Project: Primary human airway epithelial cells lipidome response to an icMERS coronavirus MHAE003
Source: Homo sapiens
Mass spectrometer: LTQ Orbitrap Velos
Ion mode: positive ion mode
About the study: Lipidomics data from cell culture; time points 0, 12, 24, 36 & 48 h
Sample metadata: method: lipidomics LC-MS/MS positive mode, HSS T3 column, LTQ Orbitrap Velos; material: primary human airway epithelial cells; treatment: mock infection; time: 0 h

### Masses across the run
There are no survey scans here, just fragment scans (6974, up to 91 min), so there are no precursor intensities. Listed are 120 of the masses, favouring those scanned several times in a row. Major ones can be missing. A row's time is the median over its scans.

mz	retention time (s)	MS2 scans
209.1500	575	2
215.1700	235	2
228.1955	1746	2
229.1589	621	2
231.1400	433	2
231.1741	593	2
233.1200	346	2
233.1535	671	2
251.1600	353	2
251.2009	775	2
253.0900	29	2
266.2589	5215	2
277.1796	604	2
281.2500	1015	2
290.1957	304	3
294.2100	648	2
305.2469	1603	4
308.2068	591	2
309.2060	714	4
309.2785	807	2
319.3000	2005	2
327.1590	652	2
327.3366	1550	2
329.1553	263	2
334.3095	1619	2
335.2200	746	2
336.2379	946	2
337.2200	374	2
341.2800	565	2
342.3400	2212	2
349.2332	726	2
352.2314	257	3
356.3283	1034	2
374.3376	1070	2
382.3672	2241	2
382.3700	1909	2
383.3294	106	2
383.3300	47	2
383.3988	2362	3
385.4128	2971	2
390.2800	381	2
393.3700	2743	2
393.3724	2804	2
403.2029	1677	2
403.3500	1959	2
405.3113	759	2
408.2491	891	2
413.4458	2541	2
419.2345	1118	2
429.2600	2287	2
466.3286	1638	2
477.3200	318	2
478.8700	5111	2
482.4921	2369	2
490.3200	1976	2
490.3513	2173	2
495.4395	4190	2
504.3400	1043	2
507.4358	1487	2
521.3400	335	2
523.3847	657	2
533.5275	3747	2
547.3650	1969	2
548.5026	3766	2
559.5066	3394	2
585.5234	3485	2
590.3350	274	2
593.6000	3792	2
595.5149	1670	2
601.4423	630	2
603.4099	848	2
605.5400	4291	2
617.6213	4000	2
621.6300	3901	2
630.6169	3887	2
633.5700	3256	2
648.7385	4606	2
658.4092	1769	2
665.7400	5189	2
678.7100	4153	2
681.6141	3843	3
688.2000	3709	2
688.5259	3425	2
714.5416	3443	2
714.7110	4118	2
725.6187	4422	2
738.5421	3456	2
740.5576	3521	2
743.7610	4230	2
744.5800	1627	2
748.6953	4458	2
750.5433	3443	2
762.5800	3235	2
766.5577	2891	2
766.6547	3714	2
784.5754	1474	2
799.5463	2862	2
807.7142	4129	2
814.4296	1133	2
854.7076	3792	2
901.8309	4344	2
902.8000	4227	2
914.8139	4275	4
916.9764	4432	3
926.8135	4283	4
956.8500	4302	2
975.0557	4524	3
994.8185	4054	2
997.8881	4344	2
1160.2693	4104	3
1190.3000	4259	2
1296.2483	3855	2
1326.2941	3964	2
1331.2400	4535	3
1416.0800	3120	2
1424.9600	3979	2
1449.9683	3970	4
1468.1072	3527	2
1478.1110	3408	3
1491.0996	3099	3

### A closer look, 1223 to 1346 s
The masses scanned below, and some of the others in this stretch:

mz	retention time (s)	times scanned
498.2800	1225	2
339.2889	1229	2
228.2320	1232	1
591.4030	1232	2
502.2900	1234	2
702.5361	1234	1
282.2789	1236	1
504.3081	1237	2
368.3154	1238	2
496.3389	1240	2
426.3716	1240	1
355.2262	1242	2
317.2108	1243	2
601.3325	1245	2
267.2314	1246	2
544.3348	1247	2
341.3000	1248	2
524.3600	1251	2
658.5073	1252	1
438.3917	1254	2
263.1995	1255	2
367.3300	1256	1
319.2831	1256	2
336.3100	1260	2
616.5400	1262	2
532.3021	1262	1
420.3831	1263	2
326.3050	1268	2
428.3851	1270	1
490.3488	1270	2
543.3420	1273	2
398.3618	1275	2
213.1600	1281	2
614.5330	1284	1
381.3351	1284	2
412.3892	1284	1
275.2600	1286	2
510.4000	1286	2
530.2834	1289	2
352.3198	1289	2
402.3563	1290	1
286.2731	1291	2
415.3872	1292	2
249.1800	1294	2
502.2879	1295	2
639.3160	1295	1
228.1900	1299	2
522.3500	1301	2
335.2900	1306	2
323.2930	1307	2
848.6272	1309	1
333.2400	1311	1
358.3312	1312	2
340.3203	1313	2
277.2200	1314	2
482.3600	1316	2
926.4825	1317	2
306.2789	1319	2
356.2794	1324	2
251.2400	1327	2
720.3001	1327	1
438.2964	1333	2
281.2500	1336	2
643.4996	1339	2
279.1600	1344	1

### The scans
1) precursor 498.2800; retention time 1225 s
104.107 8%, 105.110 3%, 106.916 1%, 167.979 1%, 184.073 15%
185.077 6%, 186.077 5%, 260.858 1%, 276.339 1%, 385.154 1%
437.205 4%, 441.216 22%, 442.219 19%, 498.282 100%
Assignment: Losses from the precursor: C4H8 to 442.219. By mass alone: 104.107 C5H14NO+.

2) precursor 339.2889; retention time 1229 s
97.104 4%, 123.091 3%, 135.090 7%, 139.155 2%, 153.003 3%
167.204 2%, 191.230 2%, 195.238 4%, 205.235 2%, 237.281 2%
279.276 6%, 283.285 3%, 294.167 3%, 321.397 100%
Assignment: Composition C21H39O3+; not identified further. A better scan would help confirm this. Much of the strong signal is not assigned to this ion.

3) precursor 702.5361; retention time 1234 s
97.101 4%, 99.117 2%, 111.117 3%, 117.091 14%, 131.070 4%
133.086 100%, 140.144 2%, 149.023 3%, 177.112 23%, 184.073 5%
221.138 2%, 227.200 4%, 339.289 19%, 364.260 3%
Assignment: Ion C35H76NO12+, likely [M+NH4]+ of C35H72O12; structure open. Confidence 0.95.
Assigned peaks:
  m/z 339.289 C21H39O3+
  m/z 177.112 C8H17O4+
  m/z 133.086 C6H13O3+
  m/z 131.070 C6H11O3+
  m/z 117.091 C6H13O2+
  m/z 97.101 C7H13+
Chance of each structure for C35H72O12 [M+NH4]+:
  0.26 CCCCCCCCCCCCCOCCOCCOCCOCCOCCOCCOCCOCCOCCOCCOCCO
  0.11 CC(C)CCCCCCCCCCOCCOCCOCCOCCOCCOCCOCCOCCOCCOCCOCCO
  0.63 other

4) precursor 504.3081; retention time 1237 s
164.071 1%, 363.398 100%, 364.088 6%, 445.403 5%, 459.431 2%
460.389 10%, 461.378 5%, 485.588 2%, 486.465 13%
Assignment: Best ion formula, uncertain: C25H47NO7P+. A better scan would help confirm this. Much of the strong signal is not assigned to this ion.

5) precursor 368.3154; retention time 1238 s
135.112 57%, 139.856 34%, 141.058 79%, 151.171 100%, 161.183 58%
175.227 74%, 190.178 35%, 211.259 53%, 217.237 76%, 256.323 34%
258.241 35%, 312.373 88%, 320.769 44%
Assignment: Composition C22H42NO3+; not identified further. A better scan would help confirm this.

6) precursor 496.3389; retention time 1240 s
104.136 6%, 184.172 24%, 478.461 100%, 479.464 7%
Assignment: Best ion formula, uncertain: C24H51NO7P+. Much of the strong signal is not assigned to this ion.

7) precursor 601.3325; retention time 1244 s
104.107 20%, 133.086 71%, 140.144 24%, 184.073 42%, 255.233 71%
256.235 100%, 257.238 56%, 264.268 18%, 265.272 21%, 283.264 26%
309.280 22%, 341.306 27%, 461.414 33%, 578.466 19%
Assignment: By mass alone: 140.144 C9H18N+, 104.107 C5H14NO+.

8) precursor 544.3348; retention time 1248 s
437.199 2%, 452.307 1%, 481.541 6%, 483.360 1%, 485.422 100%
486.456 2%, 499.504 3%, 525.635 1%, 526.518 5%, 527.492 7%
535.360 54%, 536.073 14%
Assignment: Composition C26H52NNaO7P+; not identified further. A better scan would help confirm this. Much of the strong signal is not assigned to this ion.

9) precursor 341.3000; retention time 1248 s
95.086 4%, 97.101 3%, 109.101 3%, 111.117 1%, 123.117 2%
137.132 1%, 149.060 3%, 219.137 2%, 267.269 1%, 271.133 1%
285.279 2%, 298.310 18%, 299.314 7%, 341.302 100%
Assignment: By mass alone: 123.117 C9H15+, 111.117 C8H15+, 109.101 C8H13+, 97.101 C7H13+, 95.086 C7H11+.

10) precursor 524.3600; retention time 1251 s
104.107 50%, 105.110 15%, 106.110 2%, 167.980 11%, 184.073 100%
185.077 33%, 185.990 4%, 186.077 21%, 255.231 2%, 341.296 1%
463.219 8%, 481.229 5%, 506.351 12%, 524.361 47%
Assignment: Best ion formula, uncertain: C26H53NO7P+. The selected precursor is its M+2 isotope peak. Confidence 0.84.

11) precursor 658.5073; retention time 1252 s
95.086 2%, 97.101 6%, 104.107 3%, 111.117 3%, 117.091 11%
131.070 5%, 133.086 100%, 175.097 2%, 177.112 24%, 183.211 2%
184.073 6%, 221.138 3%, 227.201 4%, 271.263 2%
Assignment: Ion C33H72NO11+, likely [M+NH4]+ of C33H68O11; structure open. Confidence 0.95. Likely class: Organooxygen compounds.
Assigned peaks:
  m/z 227.201 C14H27O2+
  m/z 177.112 C8H17O4+
  m/z 133.086 C6H13O3+
  m/z 131.070 C6H11O3+
  m/z 117.091 C6H13O2+
  m/z 97.101 C7H13+
Chance of each structure for C33H68O11 [M+NH4]+:
  0.24 CC(C)CCCCCCCCCCOCCOCCOCCOCCOCCOCCOCCOCCOCCOCCO
  0.20 C13-Alcohol-10-ethoxylate, CCCCCCCCCCCCCOCCOCCOCCOCCOCCOCCOCCOCCOCCOCCO
  0.56 other

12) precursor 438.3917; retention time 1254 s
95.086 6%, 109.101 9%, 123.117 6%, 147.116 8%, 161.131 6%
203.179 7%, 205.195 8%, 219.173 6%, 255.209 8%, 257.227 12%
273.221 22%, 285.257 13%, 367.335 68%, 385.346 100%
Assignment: Ion C27H52NO3+, likely [M+NH4]+ of C27H48O3; structure open. Confidence 0.80.
Assigned peaks:
  m/z 385.346 C27H45O+
  m/z 367.335 C27H43+
  m/z 219.173 C15H23O+
  m/z 205.195 C15H25+
  m/z 203.179 C15H23+
  m/z 161.131 C12H17+
  m/z 147.116 C11H15+
  m/z 123.117 C9H15+
  m/z 109.101 C8H13+
  m/z 95.086 C7H11+
Chance of each structure for C27H48O3 [M+NH4]+:
  0.07 Cholestane-3,5,6-triol, CC(C)CCCC(C)C1CCC2C3CC(O)C4(O)CC(O)CCC4(C)C3CCC12C
  0.04 5beta-Cholestane-3beta,7alpha,25-triol, CC(CCCC(C)(C)O)C1CCC2C3C(O)CC4CC(O)CCC4(C)C3CCC12C
  0.04 5beta-cholestane-3alpha,7alpha,12alpha-triol, CC(C)CCCC(C)C1CCC2C3C(O)CC4CC(O)CCC4(C)C3CC(O)C12C
  0.85 other

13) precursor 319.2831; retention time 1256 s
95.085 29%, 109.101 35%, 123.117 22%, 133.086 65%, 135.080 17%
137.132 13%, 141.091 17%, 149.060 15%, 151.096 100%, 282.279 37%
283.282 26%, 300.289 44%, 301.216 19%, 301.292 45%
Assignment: [M+H]+ of C18H38O4; a weak lead is Triethylene Glycol Monododecyl Ether, CCCCCCCCCCCCOCCOCCOCCO or something close to it. Confidence 0.54.
Assigned peaks:
  m/z 151.096 C6H15O4+
  m/z 141.091 C8H13O2+
  m/z 137.132 C10H17+
  m/z 123.117 C9H15+
  m/z 109.101 C8H13+
  m/z 95.085 C7H11+

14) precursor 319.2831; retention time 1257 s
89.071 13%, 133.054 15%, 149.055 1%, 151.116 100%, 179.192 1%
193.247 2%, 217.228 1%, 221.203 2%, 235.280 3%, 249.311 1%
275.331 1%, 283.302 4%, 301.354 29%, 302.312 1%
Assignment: Composition C18H39O4+; not identified further. A better scan would help confirm this. Much of the strong signal is not assigned to this ion.

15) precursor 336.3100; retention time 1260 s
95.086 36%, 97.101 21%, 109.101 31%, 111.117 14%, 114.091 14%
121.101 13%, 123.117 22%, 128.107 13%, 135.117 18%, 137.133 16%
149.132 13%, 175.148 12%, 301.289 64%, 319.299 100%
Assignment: Best ion formula, uncertain: C18H42NO4+. Another ion of the same compound would help confirm this. Confidence 0.81.
Assigned peaks:
  m/z 175.148 C13H19+
  m/z 149.132 C11H17+
  m/z 137.133 C10H17+
  m/z 135.117 C10H15+
  m/z 123.117 C9H15+
  m/z 121.101 C9H13+
  m/z 111.117 C8H15+
  m/z 109.101 C8H13+
  m/z 97.101 C7H13+
  m/z 95.086 C7H11+

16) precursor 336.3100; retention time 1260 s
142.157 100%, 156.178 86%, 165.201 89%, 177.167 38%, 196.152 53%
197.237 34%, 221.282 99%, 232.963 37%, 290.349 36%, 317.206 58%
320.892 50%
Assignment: Best ion formula, uncertain: C18H42NO4+. Another ion of the same compound would help confirm this.

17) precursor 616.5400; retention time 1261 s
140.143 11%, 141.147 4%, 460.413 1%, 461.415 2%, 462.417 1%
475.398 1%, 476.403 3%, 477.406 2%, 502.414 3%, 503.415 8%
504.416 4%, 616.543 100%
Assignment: Reads as inorganic or metal-containing ion. A better scan would help confirm this. Confidence 0.78.

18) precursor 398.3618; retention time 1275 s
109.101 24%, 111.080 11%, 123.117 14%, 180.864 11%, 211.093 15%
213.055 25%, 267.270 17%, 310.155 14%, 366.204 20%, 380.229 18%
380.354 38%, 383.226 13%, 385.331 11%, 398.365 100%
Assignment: Composition C24H48NO3+; not identified further.

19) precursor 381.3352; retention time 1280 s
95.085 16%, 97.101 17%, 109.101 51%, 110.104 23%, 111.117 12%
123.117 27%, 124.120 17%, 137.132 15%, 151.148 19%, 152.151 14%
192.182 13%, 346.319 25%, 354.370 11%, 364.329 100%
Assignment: Composition C24H45O3+; not identified further. A better scan would help confirm this. Much of the strong signal is not assigned to this ion.

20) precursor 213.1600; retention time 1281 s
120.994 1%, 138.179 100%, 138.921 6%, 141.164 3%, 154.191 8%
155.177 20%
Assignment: Composition C11H21N2O2+; not identified further. A better scan would help confirm this. Much of the strong signal is not assigned to this ion.

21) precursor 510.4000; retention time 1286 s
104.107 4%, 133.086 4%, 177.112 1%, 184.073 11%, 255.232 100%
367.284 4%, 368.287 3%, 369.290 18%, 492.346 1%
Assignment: [M+NH4]+ of C26H52O8; a weak lead is CCCCCCCCCCCCCC(=O)OCCOCCOCCOCCOCCOCCO or something close to it. Confidence 0.64.
Assigned peaks:
  m/z 255.232 C16H31O2+

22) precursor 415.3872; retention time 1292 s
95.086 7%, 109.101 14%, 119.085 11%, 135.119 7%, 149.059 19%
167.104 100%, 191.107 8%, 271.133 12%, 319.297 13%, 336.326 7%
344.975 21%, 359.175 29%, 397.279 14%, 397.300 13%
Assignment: By mass alone: 119.085 C9H11+, 109.101 C8H13+, 95.086 C7H11+.

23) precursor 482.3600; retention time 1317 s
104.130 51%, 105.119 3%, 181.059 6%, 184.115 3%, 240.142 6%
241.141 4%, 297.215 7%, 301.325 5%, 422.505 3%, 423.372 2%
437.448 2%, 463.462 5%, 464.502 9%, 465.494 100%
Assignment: Composition C24H53NO6P+; not identified further. A better scan would help confirm this.

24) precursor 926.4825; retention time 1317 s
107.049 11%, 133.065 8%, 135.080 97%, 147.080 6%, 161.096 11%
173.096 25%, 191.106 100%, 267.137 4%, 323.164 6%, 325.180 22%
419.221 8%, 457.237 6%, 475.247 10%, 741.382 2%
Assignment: [M+NH4]+ of C57H64O10; best candidate, uncertain: CC(C)(c1ccc(OCC(O)COc2ccc(C(C)(C)c3ccc(OCC4CO4)cc3)cc2)cc1)c1ccc(OCC(O)COc2ccc(C(C)(C)c3ccc(OCC4CO4)cc3)cc2)cc1. Confidence 0.65.
Assigned peaks:
  m/z 475.247 C30H35O5+
  m/z 457.237 C30H33O4+
  m/z 419.221 C27H31O4+
  m/z 325.180 C21H25O3+
  m/z 323.164 C21H23O3+
  m/z 191.106 C12H15O2+
  m/z 173.096 C12H13O+
  m/z 161.096 C11H13O+
  m/z 147.080 C10H11O+
  m/z 135.080 C9H11O+
  m/z 133.065 C9H9O+
  m/z 107.049 C7H7O+
Chance of each structure for C57H64O10 [M+NH4]+:
  0.65 CC(C)(c1ccc(OCC(O)COc2ccc(C(C)(C)c3ccc(OCC4CO4)cc3)cc2)cc1)c1ccc(OCC(O)COc2ccc(C(C)(C)c3ccc(OCC4CO4)cc3)cc2)cc1
  0.35 other

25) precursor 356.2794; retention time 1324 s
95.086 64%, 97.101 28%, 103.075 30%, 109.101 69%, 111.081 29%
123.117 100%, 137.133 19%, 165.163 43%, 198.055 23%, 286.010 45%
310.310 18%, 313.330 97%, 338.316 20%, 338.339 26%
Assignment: Best ion formula, uncertain: C20H38NO4+. A better scan would help confirm this. Confidence 0.79.
Assigned peaks:
  m/z 165.163 C12H21+
  m/z 137.133 C10H17+
  m/z 123.117 C9H15+
  m/z 111.081 C7H11O+
  m/z 109.101 C8H13+
  m/z 103.075 C5H11O2+
  m/z 97.101 C7H13+
  m/z 95.086 C7H11+

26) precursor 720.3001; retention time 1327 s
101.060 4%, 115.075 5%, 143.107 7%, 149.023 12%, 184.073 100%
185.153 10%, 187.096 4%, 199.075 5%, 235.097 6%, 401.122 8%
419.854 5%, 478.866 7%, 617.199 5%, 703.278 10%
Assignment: Losses from the precursor: NH3 to 703.278. Ranked ion formulas (unconfirmed): C39H46NO12+, score 0.14.

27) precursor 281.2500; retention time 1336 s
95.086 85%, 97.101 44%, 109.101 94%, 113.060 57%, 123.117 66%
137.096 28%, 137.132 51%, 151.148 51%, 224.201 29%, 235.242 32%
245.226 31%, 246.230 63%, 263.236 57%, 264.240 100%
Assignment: Unassigned.

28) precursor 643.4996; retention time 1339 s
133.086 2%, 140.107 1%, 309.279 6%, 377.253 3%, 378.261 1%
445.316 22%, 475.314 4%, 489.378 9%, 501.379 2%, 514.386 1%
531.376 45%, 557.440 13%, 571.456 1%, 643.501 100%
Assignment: Reads as inorganic or metal-containing ion. A better scan would help confirm this. Confidence 0.78.

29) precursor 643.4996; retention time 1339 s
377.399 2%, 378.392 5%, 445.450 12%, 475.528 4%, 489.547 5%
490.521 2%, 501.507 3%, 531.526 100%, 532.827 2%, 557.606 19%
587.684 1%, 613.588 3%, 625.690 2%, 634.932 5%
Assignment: Reads as inorganic or metal-containing ion. A better scan would help confirm this. Confidence 0.78.

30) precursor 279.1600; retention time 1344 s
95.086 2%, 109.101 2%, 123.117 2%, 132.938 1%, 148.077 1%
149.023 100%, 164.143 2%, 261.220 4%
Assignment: [M+H]+ of C16H22O4; a weak lead is Dibutyl phthalate, CCCCOC(=O)c1ccccc1C(=O)OCCCC or something close to it. Confidence 0.52. Likely class: Benzene and substituted derivatives.
Assigned peaks:
  m/z 149.023 C8H5O3+

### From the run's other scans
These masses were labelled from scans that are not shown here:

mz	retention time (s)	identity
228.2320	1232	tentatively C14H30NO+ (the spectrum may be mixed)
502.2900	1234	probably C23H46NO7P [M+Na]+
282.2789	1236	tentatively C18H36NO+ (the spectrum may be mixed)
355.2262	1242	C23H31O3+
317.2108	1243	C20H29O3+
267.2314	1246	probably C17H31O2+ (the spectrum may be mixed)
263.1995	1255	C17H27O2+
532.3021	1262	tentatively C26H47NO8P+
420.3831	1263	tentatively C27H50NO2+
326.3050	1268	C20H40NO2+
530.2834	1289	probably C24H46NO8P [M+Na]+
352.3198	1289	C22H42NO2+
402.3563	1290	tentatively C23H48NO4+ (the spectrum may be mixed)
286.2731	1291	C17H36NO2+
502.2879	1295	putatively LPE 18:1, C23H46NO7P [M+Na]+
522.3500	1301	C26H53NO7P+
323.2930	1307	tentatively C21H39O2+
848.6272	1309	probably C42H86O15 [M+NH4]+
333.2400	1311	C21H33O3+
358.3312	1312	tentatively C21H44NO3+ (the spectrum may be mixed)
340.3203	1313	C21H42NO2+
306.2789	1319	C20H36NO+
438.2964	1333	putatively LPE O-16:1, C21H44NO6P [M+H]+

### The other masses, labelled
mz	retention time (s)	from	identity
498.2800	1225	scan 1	unknown
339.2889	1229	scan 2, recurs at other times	probably C21H39O3+ (the spectrum may be mixed) (perhaps background, or a peak's tail)
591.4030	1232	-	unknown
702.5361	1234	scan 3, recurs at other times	probably C35H72O12 [M+NH4]+ (perhaps background, or a peak's tail)
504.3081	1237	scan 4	tentatively C25H47NO7P+ (the spectrum may be mixed)
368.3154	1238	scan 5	probably C22H42NO3+
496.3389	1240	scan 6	tentatively C24H51NO7P+ (the spectrum may be mixed)
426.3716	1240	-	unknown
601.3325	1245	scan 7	unknown
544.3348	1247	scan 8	probably C26H52NNaO7P+ (the spectrum may be mixed)
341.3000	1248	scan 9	unknown
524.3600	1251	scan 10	perhaps an isotope peak of C26H53NO7P+
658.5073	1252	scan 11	probably C33H68O11 [M+NH4]+
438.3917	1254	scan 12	probably C27H48O3 [M+NH4]+
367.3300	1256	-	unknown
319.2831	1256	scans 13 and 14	tentatively Triethylene Glycol Monododecyl Ether or an isomer, C18H38O4 [M+H]+, usually a lab contaminant
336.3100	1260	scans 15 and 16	tentatively C18H42NO4+
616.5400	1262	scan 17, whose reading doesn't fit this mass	unknown
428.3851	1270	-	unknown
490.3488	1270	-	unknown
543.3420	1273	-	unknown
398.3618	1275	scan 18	probably C24H48NO3+
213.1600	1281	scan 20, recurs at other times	probably C11H21N2O2+ (the spectrum may be mixed) (perhaps background, or a peak's tail)
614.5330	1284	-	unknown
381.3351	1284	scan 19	probably C24H45O3+ (the spectrum may be mixed)
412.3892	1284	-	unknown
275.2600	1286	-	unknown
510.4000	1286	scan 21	tentatively CCCCCCCCCCCCCC(=O)OCCOCCOCCOCCOCCOCCO or an isomer, C26H52O8 [M+NH4]+, usually a lab contaminant
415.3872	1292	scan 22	unknown
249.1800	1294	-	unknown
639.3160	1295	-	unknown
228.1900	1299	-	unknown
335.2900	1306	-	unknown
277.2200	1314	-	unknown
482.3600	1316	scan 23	probably C24H53NO6P+
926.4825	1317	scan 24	tentatively CC(C)(c1ccc(OCC(O)COc2ccc(C(C)(C)c3ccc(OCC4CO4)cc3)cc2)cc1)c1ccc(OCC(O)COc2ccc(C(C)(C)c3ccc(OCC4CO4)cc3)cc2)cc1, C57H64O10 [M+NH4]+, usually a lab contaminant
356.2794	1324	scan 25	tentatively C20H38NO4+
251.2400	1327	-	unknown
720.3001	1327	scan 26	unknown
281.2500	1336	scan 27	unknown
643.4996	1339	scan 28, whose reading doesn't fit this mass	unknown
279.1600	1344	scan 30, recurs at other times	tentatively Dibutyl phthalate or an isomer, C16H22O4 [M+H]+, usually a lab contaminant (perhaps background, or a peak's tail)